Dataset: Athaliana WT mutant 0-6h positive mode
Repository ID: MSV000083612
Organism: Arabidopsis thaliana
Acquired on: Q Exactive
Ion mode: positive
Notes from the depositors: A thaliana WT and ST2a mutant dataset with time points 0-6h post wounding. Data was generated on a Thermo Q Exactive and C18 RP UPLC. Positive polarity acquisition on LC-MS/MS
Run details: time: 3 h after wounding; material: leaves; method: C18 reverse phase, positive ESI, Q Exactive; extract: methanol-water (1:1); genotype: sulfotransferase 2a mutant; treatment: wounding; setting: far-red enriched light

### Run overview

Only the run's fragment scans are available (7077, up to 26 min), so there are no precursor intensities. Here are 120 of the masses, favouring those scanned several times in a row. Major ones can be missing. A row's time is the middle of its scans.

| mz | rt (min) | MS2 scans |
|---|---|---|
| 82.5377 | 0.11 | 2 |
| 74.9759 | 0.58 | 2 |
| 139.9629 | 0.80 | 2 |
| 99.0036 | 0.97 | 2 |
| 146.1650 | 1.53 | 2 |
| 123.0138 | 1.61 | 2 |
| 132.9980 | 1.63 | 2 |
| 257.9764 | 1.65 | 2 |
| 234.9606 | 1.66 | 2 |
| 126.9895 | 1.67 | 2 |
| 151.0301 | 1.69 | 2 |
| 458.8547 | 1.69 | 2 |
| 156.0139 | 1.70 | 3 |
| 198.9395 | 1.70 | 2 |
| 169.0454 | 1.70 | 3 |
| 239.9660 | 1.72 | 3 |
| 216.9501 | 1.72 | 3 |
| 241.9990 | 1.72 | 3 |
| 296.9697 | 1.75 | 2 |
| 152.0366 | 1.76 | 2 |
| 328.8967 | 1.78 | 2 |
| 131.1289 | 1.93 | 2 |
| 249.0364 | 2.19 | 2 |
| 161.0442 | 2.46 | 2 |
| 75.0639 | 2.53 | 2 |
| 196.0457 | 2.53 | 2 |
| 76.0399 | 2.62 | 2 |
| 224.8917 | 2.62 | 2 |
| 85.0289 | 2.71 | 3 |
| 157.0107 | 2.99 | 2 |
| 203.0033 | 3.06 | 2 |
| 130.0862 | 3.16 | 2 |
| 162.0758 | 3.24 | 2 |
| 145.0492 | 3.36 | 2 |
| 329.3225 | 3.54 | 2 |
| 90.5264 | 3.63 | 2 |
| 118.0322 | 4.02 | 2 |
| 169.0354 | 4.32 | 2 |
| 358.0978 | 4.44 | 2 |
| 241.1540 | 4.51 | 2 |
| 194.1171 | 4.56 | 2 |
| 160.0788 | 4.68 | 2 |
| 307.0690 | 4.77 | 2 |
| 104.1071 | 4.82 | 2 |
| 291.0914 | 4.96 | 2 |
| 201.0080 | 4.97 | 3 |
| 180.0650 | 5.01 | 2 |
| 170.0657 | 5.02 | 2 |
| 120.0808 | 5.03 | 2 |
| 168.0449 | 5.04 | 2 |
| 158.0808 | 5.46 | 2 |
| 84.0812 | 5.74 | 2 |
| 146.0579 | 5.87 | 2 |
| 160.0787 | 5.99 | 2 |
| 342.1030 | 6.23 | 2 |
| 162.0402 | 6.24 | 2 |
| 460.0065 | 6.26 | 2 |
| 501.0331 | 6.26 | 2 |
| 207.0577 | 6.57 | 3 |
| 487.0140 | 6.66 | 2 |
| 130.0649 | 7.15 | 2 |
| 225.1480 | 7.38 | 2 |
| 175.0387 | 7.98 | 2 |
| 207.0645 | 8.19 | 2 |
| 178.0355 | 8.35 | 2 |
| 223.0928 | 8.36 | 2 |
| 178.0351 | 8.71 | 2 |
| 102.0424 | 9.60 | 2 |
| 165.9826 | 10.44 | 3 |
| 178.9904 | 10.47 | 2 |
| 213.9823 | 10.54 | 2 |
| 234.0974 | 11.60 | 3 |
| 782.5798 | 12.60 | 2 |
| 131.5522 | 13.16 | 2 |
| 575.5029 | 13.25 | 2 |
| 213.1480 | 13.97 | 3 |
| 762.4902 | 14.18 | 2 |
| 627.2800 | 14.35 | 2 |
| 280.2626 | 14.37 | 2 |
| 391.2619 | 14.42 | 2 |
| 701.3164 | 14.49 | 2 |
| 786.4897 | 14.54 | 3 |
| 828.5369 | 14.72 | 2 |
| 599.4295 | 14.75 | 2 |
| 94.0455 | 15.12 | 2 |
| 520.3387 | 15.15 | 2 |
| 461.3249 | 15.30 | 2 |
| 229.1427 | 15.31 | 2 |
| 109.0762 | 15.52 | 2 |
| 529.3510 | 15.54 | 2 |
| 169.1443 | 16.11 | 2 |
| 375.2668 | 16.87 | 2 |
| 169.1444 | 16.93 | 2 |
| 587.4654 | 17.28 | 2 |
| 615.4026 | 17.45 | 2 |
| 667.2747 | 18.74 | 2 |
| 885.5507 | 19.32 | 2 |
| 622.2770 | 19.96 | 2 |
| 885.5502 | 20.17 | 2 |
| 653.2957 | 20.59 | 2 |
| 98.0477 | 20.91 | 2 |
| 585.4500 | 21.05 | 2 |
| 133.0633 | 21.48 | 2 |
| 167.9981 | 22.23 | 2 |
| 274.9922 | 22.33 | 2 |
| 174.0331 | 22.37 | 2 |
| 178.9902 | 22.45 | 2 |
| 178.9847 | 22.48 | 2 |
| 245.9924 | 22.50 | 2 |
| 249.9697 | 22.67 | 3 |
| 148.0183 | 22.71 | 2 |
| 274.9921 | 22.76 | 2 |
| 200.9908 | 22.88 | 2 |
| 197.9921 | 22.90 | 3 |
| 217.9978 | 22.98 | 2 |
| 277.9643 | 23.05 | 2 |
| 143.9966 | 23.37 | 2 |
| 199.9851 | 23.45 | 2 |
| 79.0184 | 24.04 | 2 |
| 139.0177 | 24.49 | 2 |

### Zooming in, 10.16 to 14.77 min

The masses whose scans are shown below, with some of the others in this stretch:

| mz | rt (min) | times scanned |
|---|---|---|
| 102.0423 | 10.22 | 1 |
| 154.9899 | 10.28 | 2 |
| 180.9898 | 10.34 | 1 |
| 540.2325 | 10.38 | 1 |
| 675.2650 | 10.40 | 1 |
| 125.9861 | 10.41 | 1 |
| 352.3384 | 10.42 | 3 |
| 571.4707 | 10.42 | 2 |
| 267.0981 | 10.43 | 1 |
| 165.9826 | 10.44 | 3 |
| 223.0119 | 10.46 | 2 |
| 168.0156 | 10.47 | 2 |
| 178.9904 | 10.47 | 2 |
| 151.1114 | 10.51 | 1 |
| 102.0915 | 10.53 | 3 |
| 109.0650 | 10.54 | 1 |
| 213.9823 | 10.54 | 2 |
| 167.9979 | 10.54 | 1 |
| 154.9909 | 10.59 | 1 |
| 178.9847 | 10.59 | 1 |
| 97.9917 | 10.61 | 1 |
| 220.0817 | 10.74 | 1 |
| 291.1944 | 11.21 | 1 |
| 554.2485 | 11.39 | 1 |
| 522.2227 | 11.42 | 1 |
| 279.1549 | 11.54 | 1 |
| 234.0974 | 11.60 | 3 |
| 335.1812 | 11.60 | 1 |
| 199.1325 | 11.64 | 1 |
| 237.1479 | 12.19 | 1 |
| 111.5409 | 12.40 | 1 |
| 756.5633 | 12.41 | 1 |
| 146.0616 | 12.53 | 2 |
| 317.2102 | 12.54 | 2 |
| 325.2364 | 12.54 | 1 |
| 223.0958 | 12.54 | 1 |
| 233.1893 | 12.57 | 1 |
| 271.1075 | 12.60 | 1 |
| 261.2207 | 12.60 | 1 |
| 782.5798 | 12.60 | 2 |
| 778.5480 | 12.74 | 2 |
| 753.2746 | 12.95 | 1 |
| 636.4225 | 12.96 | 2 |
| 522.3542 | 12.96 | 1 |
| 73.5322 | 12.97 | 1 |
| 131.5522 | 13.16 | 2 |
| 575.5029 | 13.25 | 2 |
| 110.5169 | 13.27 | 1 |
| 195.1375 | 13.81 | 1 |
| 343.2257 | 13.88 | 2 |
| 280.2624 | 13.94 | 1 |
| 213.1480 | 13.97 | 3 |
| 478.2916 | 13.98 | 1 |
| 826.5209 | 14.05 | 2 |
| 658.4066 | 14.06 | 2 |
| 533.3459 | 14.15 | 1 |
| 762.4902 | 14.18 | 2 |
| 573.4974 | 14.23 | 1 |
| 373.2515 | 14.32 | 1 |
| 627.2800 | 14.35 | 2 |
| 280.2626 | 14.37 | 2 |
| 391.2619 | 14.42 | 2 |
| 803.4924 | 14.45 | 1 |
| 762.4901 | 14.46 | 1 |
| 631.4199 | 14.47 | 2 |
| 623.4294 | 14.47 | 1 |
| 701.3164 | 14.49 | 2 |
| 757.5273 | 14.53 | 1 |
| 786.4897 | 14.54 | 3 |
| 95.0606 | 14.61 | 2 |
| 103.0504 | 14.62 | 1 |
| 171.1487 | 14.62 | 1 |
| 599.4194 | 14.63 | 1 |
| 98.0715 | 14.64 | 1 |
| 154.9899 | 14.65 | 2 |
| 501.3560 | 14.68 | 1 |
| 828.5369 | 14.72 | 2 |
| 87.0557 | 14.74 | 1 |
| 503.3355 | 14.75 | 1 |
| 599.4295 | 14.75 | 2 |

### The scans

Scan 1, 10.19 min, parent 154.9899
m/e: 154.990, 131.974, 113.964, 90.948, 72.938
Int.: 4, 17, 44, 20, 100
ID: Likely inorganic or metal-containing ion.

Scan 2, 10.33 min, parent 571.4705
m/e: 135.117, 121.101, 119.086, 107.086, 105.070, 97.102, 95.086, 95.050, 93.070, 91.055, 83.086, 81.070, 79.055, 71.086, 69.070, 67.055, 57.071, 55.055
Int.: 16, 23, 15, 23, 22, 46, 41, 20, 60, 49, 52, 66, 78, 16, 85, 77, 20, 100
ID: Tentative composition C37H63O4+.

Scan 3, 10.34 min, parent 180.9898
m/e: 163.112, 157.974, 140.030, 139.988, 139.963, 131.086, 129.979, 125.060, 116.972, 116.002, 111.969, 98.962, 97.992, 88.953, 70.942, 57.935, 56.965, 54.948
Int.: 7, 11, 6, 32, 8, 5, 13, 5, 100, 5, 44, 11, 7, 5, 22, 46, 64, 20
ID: Likely inorganic or metal-containing ion.

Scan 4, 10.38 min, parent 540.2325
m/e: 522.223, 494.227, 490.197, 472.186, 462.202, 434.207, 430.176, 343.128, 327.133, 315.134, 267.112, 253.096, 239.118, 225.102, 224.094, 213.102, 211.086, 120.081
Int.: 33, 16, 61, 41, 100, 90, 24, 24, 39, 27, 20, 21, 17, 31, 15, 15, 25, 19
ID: Mass differences fit H2O to 522.223. Fragment formulas: 522.223 C28H32N3O7+, 490.197 C27H28N3O6+, 472.186 C27H26N3O5+, 315.134 C17H19N2O4+, 225.102 C14H13N2O+, 211.086 C13H11N2O+. Ion C28H34N3O8+, likely [M+H]+ of C28H33N3O8; structure open.

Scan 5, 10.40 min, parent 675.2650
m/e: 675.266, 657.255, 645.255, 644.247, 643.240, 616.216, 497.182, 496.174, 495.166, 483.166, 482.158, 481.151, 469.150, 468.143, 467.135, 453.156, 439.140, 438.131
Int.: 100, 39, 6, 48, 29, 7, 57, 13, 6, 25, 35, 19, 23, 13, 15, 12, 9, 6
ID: Formula candidates: C34H43O14+ 0.62; C35H39N4O10+ 0.18. Top candidate: [M+H]+ of C34H42O14.

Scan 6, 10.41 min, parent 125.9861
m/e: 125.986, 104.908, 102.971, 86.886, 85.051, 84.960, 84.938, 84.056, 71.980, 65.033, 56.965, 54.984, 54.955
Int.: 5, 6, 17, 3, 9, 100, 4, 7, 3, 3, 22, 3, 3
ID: Probably not a sample metabolite as such: calcium adduct ion, CaC3H4NO2+.

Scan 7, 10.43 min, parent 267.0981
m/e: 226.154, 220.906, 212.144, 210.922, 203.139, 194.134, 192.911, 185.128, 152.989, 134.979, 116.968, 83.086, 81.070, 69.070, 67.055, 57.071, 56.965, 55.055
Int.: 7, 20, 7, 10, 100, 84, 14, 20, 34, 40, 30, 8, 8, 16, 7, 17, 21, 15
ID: Small ions: 83.086 C6H11+, 81.070 C6H9+, 69.070 C5H9+, 57.071 C4H9+, 55.055 C4H7+.

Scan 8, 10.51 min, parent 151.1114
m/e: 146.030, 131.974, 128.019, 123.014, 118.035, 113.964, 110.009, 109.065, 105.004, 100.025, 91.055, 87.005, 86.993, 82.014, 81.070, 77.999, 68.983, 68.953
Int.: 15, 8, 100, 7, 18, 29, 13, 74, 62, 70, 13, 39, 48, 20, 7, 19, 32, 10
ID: Mass differences fit C3H6 to 109.065. Ion C10H15O+, likely [M+H]+ of C10H14O; structure open. Much of the strong signal is not assigned to this ion.

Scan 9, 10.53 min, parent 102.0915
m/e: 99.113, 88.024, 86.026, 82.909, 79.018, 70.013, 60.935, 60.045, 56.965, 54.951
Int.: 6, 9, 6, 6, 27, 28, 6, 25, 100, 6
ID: Mass differences fit C3H6 to 60.045. Tentative composition C5H12NO+. This spectrum alone may not be enough to confirm it. Much of the strong signal is not assigned to this ion.

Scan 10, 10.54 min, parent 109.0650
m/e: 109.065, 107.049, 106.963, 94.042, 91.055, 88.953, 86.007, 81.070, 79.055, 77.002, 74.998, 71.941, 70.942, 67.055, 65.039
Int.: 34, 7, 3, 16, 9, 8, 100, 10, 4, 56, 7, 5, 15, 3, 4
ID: Ion C7H9O+, likely [M+H]+ of C7H8O; structure open. Much of the strong signal is not assigned to this ion.

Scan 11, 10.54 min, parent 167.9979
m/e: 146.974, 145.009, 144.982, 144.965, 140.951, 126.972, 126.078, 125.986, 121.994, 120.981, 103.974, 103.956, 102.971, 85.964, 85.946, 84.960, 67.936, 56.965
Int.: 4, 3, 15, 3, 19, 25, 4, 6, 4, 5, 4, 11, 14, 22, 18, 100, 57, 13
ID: Likely inorganic or metal-containing ion.

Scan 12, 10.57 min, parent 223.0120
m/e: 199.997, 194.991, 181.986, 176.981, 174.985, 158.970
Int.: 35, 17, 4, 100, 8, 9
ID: Likely metal adduct ion.

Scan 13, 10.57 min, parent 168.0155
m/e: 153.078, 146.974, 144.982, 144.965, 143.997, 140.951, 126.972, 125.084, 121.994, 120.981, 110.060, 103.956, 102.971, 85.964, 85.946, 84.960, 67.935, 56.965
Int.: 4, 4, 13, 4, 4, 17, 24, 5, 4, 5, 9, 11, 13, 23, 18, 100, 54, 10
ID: Likely inorganic or metal-containing ion.

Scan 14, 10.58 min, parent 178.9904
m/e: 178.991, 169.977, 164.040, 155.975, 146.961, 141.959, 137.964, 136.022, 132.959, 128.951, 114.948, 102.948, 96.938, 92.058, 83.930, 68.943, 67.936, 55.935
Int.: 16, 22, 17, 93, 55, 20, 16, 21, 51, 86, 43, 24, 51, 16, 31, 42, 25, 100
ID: Likely inorganic or metal-containing ion.

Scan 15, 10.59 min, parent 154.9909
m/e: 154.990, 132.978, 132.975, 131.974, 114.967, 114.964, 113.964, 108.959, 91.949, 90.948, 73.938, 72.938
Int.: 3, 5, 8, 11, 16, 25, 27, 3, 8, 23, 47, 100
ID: Likely inorganic or metal-containing ion.

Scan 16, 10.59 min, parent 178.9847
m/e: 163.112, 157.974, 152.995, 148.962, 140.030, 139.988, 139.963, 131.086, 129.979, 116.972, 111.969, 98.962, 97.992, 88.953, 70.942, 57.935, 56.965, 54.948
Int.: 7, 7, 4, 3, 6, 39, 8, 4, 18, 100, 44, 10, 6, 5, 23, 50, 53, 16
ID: Likely inorganic or metal-containing ion.

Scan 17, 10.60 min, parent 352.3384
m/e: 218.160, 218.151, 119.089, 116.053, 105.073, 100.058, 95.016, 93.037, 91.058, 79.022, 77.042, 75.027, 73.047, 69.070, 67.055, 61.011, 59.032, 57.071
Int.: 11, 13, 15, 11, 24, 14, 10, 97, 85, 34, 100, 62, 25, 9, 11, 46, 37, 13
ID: Small ions: 69.070 C5H9+, 67.055 C5H7+, 57.071 C4H9+.

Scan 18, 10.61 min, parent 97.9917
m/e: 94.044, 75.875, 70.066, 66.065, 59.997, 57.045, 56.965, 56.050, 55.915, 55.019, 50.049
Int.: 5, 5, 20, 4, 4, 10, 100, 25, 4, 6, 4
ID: Not annotated.

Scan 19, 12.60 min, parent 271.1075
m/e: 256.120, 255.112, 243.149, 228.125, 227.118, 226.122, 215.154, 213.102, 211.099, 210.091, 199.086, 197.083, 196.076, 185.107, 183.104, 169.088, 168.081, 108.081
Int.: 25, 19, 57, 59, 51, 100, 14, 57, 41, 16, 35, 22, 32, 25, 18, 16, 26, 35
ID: Probably not a sample metabolite as such: calcium adduct ion, CaC9H19N4O3+.

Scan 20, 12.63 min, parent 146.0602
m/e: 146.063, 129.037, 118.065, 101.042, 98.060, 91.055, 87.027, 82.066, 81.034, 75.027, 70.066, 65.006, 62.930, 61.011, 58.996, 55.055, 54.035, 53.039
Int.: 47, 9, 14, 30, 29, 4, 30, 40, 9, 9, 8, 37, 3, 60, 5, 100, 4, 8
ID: Mass differences fit CO to 118.065. Tentative composition C6H12NOS+.

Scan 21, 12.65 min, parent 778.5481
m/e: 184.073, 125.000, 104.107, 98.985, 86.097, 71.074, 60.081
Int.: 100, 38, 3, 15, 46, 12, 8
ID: Small ions: 86.097 C5H12N+, 60.081 C3H10N+.

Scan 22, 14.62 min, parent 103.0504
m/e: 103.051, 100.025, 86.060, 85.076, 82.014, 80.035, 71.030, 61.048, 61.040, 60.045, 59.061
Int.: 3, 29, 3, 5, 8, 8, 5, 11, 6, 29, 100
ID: Mass differences fit HNCO to 60.045, CO2 to 59.061. Peaks explained: 60.045 C2H6NO+, 59.061 C2H7N2+. Ion C3H7N2O2+, likely [M+H]+ of C3H6N2O2; structure open.
Ranked candidates for C3H6N2O2 [M+H]+: Cycloserine, NC1CONC1=O (35%); 3-Amino-2-oxazolidone, NN1CCOC1=O (5%); none of these (60%)

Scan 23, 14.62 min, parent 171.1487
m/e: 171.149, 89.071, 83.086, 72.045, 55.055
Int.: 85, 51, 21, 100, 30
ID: Ion C9H19N2O+, likely [M+H]+ of C9H18N2O; structure open.
Ranked candidates for C9H18N2O [M+H]+: 3-Cyclohexyl-1,1-dimethylurea, CN(C)C(=O)NC1CCCCC1 (27%); none of these (73%)

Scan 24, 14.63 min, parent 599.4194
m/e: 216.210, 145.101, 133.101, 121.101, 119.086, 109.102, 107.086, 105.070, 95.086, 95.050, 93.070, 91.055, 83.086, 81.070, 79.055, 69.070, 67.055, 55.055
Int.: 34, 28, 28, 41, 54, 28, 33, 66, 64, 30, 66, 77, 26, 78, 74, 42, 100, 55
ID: Small ions: 105.070 C8H9+, 91.055 C7H7+, 81.070 C6H9+, 79.055 C6H7+, 67.055 C5H7+. Formula candidates: C39H55N2O3+ 0.36.

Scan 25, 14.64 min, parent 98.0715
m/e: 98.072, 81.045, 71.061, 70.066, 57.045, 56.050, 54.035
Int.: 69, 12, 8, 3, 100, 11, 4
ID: Mass differences fit NH3 to 81.045. Assigned product ions: 81.045 C4H5N2+, 57.045 C2H5N2+, 56.050 C3H6N+. Tentative composition C4H8N3+.

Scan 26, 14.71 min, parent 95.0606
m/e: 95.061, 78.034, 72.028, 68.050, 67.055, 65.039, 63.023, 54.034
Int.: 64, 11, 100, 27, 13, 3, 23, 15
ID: Mass differences fit NH3 to 78.034, HCN to 68.050. Ion C5H7N2+, likely [M+H]+ of C5H6N2; structure open.

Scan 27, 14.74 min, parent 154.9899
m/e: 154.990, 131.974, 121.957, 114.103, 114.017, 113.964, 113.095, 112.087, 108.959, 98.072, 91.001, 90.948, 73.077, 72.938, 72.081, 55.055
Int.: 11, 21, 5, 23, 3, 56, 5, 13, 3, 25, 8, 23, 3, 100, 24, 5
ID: Probably not a sample metabolite as such: iron adduct ion, FeC4H7N2O+.

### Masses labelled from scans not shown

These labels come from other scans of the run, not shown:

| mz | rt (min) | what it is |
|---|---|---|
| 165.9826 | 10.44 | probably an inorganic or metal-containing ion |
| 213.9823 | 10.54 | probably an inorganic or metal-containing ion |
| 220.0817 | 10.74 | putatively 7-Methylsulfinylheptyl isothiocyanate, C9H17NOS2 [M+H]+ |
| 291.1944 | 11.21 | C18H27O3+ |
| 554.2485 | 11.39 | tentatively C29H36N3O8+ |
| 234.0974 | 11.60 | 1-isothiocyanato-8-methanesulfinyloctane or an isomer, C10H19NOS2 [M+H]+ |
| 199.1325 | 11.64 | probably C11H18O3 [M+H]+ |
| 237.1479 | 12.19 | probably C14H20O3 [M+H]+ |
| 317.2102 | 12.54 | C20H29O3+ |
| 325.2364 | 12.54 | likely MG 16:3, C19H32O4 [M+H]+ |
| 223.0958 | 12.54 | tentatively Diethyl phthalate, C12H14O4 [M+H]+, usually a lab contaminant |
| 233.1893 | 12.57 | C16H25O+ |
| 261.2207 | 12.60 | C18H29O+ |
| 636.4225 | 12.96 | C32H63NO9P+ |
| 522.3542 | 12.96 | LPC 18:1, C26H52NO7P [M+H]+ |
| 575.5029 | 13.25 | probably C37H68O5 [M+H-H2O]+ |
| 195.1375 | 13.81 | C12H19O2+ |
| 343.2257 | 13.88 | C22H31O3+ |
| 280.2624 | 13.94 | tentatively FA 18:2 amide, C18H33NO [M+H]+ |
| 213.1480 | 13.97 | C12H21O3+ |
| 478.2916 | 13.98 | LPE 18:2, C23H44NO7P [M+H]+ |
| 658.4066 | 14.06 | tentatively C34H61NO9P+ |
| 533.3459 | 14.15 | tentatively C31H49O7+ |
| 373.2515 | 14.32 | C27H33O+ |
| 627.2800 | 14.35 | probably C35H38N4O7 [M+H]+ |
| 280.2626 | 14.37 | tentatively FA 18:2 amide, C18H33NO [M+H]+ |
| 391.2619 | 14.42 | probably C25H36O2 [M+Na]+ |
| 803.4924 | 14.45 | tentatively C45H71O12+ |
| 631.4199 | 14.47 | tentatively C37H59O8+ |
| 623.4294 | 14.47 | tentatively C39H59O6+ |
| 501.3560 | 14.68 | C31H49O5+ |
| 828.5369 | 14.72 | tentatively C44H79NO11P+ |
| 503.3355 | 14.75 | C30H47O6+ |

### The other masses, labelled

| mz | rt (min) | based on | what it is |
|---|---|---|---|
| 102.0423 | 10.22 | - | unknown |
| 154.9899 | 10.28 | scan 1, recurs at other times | probably an inorganic or metal-containing ion (perhaps background, or a peak's tail) |
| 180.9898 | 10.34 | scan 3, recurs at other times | probably an inorganic or metal-containing ion (perhaps background, or a peak's tail) |
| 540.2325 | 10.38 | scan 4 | probably C28H33N3O8 [M+H]+ |
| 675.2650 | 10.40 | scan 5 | unknown |
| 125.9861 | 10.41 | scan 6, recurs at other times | probably a calcium adduct ion (perhaps background, or a peak's tail) |
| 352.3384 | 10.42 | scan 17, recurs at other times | unknown (perhaps background, or a peak's tail) |
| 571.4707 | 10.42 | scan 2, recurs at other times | tentatively C37H63O4+ (perhaps background, or a peak's tail) |
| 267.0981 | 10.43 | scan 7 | unknown |
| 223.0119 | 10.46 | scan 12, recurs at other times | probably a metal adduct ion (perhaps background, or a peak's tail) |
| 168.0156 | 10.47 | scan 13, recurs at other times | probably an inorganic or metal-containing ion (perhaps background, or a peak's tail) |
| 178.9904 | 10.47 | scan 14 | probably an inorganic or metal-containing ion |
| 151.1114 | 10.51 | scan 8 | probably C10H14O [M+H]+ (the spectrum may be mixed) |
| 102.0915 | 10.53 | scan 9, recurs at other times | tentatively C5H12NO+ (the spectrum may be mixed) (perhaps background, or a peak's tail) |
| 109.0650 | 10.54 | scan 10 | probably C7H8O [M+H]+ (the spectrum may be mixed) |
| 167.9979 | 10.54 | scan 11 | probably an inorganic or metal-containing ion |
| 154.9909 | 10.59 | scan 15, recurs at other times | probably an inorganic or metal-containing ion (perhaps background, or a peak's tail) |
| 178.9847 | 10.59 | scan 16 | probably an inorganic or metal-containing ion |
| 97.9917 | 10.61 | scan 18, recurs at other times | unknown (perhaps background, or a peak's tail) |
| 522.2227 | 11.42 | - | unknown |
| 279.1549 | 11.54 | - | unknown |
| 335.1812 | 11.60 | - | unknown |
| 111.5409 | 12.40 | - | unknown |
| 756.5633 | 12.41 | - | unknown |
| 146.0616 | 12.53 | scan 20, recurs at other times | tentatively C6H12NOS+ (perhaps background, or a peak's tail) |
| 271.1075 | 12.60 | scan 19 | probably a calcium adduct ion |
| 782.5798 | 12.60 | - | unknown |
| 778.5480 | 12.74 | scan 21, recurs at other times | unknown (perhaps background, or a peak's tail) |
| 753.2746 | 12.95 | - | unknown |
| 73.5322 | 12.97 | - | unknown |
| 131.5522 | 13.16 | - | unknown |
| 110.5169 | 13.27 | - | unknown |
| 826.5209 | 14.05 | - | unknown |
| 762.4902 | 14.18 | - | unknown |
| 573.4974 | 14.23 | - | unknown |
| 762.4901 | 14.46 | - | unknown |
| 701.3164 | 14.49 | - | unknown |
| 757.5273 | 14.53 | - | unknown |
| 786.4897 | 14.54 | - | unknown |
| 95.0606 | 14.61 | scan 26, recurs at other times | probably C5H6N2 [M+H]+ (perhaps background, or a peak's tail) |
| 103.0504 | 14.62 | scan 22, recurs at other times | probably C3H6N2O2 [M+H]+ (perhaps background, or a peak's tail) |
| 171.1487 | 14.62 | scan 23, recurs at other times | probably C9H18N2O [M+H]+ (perhaps background, or a peak's tail) |
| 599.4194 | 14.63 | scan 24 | unknown |
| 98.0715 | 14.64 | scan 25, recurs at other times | tentatively C4H8N3+ (perhaps background, or a peak's tail) |
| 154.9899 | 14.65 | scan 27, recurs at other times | probably an iron adduct ion (perhaps background, or a peak's tail) |
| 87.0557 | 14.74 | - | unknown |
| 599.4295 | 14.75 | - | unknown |